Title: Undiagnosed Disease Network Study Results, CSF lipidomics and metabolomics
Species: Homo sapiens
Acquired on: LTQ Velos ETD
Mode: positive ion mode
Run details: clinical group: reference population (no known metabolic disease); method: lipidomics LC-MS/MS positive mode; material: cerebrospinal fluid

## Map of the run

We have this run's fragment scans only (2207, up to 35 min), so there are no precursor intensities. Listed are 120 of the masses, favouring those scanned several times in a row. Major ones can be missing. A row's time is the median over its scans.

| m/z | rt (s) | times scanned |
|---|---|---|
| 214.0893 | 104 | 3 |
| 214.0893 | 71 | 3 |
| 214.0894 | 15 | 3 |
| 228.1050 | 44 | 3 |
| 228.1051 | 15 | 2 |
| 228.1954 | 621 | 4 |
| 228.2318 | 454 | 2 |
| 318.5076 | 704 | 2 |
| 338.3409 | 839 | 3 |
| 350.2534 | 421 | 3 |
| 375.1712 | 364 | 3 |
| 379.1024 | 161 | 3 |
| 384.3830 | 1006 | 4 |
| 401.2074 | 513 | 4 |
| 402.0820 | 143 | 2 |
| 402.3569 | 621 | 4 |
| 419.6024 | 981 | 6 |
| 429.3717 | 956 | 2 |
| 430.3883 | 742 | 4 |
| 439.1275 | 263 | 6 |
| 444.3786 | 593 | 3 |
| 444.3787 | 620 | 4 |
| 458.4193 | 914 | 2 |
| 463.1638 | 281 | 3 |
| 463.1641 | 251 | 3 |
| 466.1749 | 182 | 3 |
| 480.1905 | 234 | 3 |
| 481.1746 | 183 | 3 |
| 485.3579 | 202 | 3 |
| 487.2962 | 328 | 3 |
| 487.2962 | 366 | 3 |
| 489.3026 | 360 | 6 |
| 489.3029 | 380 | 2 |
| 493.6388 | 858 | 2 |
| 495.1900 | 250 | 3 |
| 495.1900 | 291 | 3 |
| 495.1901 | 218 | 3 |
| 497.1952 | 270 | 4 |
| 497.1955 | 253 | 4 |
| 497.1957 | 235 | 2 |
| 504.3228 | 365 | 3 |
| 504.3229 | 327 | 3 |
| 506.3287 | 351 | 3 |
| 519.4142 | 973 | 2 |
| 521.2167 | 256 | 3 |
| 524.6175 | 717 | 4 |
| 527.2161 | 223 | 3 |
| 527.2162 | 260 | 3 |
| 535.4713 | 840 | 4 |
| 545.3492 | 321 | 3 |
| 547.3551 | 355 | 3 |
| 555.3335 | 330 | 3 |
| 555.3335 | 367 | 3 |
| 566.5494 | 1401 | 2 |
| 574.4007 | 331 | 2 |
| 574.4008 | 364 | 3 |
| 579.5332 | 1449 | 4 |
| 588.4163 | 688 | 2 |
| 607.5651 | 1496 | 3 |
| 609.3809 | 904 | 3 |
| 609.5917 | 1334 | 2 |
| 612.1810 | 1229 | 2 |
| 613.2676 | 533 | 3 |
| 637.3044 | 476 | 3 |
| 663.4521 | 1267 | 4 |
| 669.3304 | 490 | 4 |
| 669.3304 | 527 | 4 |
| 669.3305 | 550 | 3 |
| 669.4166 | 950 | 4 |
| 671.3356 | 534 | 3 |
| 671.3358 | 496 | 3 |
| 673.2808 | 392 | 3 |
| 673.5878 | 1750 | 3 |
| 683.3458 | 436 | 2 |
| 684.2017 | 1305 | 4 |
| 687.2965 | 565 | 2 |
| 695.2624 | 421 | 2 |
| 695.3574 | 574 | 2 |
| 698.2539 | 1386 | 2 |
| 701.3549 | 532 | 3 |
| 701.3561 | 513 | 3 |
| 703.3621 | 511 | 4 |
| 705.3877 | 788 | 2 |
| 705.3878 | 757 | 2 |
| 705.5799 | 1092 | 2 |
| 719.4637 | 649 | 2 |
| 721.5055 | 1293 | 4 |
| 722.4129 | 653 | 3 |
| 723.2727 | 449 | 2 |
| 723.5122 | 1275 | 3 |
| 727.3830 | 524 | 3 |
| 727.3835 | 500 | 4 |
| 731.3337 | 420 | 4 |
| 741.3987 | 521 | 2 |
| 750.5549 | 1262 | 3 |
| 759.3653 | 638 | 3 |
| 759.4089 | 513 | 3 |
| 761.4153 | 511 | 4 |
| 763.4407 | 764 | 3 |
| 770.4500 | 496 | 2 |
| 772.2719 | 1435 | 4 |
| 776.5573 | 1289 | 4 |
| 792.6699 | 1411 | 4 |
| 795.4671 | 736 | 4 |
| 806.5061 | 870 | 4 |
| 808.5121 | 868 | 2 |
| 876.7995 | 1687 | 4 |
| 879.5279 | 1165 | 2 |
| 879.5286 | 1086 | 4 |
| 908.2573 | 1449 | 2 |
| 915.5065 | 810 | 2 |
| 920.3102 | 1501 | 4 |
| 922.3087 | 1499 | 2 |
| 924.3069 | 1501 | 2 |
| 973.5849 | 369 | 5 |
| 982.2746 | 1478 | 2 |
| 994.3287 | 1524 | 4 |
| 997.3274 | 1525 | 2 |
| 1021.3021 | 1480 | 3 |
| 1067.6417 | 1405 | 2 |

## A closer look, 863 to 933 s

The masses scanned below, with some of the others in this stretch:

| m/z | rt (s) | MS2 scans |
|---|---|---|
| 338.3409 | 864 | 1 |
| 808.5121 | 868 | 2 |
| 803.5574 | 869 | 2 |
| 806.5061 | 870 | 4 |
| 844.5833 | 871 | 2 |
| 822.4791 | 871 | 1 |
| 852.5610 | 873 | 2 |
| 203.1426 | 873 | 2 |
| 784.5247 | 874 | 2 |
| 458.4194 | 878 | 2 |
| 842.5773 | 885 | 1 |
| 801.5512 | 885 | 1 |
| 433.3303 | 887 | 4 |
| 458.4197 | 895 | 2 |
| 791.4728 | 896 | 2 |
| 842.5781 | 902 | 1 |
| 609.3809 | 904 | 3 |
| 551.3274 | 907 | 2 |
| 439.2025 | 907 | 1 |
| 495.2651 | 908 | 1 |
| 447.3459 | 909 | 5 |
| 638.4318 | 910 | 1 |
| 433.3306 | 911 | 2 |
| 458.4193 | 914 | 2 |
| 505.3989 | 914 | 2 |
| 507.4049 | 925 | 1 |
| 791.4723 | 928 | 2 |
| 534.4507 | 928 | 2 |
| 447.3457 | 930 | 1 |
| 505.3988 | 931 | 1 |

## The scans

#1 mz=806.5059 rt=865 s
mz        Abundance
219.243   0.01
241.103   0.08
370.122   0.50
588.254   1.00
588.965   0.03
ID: Ion formula probably C48H69N3NaO6+. A better scan would help confirm this.

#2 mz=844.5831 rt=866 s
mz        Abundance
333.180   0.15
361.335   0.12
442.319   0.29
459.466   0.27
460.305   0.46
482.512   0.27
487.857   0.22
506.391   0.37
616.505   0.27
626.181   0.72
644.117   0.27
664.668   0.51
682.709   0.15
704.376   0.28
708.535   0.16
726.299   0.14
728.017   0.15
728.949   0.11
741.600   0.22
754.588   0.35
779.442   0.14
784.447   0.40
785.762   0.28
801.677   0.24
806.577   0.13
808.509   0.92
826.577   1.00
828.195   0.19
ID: Ion formula probably C49H83NO8P+. A better scan would help confirm this.

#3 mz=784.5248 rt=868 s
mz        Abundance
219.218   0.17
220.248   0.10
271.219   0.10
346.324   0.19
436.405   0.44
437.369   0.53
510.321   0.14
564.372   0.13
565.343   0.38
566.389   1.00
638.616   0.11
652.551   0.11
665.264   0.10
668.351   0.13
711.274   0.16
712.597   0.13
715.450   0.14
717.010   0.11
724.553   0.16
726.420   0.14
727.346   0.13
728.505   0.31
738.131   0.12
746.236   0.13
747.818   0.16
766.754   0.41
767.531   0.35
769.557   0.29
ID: Ion formula probably C48H70N3O6+. Another ion of the same compound would help confirm this.

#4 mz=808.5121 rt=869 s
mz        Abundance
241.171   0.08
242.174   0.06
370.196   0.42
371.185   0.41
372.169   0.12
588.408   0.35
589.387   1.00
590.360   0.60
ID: Ion formula probably C48H69N3NaO6+. What was isolated is the M+2 isotope of that ion. Estimated probability 0.68.

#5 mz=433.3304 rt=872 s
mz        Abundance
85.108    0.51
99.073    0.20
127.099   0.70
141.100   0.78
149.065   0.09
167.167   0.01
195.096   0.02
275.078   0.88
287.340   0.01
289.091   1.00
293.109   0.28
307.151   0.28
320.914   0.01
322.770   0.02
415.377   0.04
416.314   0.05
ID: Ion formula probably C27H45O4+. A better scan would help confirm this. Some main peaks are unassigned, so the spectrum may be mixed.

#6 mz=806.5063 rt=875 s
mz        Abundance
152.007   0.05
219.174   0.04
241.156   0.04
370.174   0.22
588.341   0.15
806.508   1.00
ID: Peaks explained: 370.174 C18H25N3NaO4+, 152.007 C3H3N3NaO3+. [M+Na]+ of C48H69N3O6; a weak lead is CC(C)Cc1cc(Cn2c(=O)n(Cc3cc(CC(C)C)c(O)c(C(C)(C)C)c3)c(=O)n(Cc3cc(CC(C)C)c(O)c(C(C)(C)C)c3)c2=O)cc(C(C)(C)C)c1O or something close to it. Estimated probability 0.51. Class: Benzene and substituted derivatives.

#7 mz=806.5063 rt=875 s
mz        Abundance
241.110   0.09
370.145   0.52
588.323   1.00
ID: Ion formula probably C48H69N3NaO6+. A better scan would help confirm this.

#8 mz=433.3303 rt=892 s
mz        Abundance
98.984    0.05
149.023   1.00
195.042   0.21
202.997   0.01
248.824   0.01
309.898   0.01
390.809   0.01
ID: Ion formula probably C27H45O4+. Estimated probability 0.63. Class: Benzene and substituted derivatives.

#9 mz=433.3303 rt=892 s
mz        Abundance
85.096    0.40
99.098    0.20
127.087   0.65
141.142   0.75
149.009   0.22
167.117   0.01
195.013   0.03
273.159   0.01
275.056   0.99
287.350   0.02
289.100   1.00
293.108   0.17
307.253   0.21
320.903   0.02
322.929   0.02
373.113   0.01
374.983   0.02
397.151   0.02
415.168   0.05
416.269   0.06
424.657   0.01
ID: Ion formula probably C27H45O4+. A better scan would help confirm this. Some main peaks are unassigned, so the spectrum may be mixed.

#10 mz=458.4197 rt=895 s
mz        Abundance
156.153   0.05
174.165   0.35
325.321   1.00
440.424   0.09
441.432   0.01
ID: Ion formula probably C27H56NO4+. A better scan would help confirm this.

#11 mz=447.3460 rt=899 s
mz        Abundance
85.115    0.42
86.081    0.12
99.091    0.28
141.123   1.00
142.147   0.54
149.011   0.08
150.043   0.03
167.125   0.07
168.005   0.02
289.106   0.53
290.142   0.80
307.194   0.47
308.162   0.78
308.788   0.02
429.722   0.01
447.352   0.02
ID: Ion formula probably C28H47O4+. A better scan would help confirm this. Some main peaks are unassigned, so the spectrum may be mixed.

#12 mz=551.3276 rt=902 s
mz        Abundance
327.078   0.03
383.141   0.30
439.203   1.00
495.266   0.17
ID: Losses from the precursor: C4H8 to 495.266. Fragments: 439.203 C26H32O4P+, 383.141 C22H24O4P+. [M+H]+ of C34H47O4P; best candidate, uncertain: bis(2,4-ditert-butylphenyl) phenyl phosphate, CC(C)(C)c1ccc(OP(=O)(Oc2ccccc2)Oc2ccc(C(C)(C)C)cc2C(C)(C)C)c(C(C)(C)C)c1. Estimated probability 0.55. Class: Organic phosphoric acids and derivatives.
Structure candidates for C34H47O4P [M+H]+, most likely first:
- bis(2,4-ditert-butylphenyl) phenyl phosphate, CC(C)(C)c1ccc(OP(=O)(Oc2ccccc2)Oc2ccc(C(C)(C)C)cc2C(C)(C)C)c(C(C)(C)C)c1, p=0.55
- other, p=0.45

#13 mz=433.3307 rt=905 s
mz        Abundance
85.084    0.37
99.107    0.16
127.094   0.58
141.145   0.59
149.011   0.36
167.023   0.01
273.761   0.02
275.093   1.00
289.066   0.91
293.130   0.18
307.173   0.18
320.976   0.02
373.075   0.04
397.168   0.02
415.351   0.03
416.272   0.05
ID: Ion formula probably C27H45O4+. A better scan would help confirm this. Some main peaks are unassigned, so the spectrum may be mixed.

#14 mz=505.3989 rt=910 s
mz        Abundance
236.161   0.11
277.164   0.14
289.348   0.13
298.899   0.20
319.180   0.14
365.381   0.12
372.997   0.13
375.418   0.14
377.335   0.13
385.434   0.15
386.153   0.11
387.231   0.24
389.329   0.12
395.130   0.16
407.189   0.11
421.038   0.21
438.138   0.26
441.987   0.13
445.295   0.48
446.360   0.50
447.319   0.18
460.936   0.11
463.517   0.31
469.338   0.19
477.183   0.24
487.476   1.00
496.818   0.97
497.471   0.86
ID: Ion formula probably C30H53N2O4+. A better scan would help confirm this. Some main peaks are unassigned, so the spectrum may be mixed.

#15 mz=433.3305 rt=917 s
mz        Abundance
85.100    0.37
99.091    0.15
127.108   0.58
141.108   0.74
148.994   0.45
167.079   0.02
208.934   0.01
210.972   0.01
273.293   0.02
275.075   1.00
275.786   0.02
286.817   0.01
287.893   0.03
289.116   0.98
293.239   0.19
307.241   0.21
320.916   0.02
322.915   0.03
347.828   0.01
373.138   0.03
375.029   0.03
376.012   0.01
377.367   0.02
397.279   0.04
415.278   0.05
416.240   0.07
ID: Ion formula probably C27H45O4+. A better scan would help confirm this. Some main peaks are unassigned, so the spectrum may be mixed.

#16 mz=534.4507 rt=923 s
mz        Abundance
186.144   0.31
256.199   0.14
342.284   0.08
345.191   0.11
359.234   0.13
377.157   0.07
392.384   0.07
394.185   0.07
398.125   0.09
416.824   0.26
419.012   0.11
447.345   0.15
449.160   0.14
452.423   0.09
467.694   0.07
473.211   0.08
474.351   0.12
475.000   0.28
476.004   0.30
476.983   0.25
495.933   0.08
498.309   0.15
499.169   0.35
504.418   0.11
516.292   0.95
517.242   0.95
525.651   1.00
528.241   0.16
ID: Ion formula probably C33H60NO4+. A better scan would help confirm this. Some main peaks are unassigned, so the spectrum may be mixed.

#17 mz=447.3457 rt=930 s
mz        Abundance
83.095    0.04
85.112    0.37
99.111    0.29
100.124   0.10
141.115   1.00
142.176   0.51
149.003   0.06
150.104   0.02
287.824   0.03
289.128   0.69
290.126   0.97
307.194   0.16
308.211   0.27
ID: Ion formula probably C28H47O4+. A better scan would help confirm this. Some main peaks are unassigned, so the spectrum may be mixed.

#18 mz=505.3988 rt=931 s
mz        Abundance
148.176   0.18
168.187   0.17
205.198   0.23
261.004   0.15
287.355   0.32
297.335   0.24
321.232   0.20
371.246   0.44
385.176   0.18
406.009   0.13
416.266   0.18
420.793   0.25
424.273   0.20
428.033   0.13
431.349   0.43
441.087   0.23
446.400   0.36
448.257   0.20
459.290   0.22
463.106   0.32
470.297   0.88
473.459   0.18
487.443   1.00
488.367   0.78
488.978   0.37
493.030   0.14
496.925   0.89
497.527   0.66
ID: Ion formula probably C30H53N2O4+. A better scan would help confirm this. Some main peaks are unassigned, so the spectrum may be mixed.

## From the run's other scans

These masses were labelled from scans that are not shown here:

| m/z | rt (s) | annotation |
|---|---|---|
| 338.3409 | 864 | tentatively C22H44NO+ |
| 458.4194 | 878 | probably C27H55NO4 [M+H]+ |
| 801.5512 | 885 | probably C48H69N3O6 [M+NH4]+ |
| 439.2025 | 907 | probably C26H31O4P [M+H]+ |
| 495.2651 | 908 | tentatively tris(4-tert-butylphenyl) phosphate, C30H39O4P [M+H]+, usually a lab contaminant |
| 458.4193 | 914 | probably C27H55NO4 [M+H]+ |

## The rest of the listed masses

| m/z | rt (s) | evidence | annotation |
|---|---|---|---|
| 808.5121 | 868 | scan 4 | perhaps an isotope peak of C48H69N3NaO6+ |
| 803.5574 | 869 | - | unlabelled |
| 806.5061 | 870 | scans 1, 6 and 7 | tentatively CC(C)Cc1cc(Cn2c(=O)n(Cc3cc(CC(C)C)c(O)c(C(C)(C)C)c3)c(=O)n(Cc3cc(CC(C)C)c(O)c(C(C)(C)C)c3)c2=O)cc(C(C)(C)C)c1O or an isomer, C48H69N3O6 [M+Na]+, usually a lab contaminant |
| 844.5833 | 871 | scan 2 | tentatively C49H83NO8P+ |
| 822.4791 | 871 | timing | probably [M+K]+ of the molecule that gives 806.5061 (C48H69N3O6), usually a lab contaminant |
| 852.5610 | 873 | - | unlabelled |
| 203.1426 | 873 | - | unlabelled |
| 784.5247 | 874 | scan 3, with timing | probably [M+H]+ of the molecule that gives 806.5061 (C48H69N3O6), usually a lab contaminant |
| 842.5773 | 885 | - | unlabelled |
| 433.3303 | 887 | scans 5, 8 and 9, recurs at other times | tentatively C27H45O4+ (the spectrum may be mixed) (perhaps background, or a peak's tail) |
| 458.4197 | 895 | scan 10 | tentatively C27H56NO4+ |
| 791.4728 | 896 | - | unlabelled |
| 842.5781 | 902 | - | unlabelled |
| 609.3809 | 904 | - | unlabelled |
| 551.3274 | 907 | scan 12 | tentatively bis(2,4-ditert-butylphenyl) phenyl phosphate, C34H47O4P [M+H]+, usually a lab contaminant |
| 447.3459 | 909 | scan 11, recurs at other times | tentatively C28H47O4+ (the spectrum may be mixed) (perhaps background, or a peak's tail) |
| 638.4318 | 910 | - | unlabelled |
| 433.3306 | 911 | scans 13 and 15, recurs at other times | tentatively C27H45O4+ (the spectrum may be mixed) (perhaps background, or a peak's tail) |
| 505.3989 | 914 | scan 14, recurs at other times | tentatively C30H53N2O4+ (the spectrum may be mixed) (perhaps background, or a peak's tail) |
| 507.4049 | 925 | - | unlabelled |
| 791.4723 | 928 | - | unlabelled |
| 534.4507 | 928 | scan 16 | tentatively C33H60NO4+ (the spectrum may be mixed) |
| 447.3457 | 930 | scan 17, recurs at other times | tentatively C28H47O4+ (the spectrum may be mixed) (perhaps background, or a peak's tail) |
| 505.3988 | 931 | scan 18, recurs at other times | tentatively C30H53N2O4+ (the spectrum may be mixed) (perhaps background, or a peak's tail) |

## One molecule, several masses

- At 870 s, 3 masses probably come from one molecule, tentatively CC(C)Cc1cc(Cn2c(=O)n(Cc3cc(CC(C)C)c(O)c(C(C)(C)C)c3)c(=O)n(Cc3cc(CC(C)C)c(O)c(C(C)(C)C)c3)c2=O)cc(C(C)(C)C)c1O or an isomer (C48H69N3O6), usually a lab contaminant: 806.5061 [M+Na]+, 784.5247 [M+H]+ and 822.4791 [M+K]+.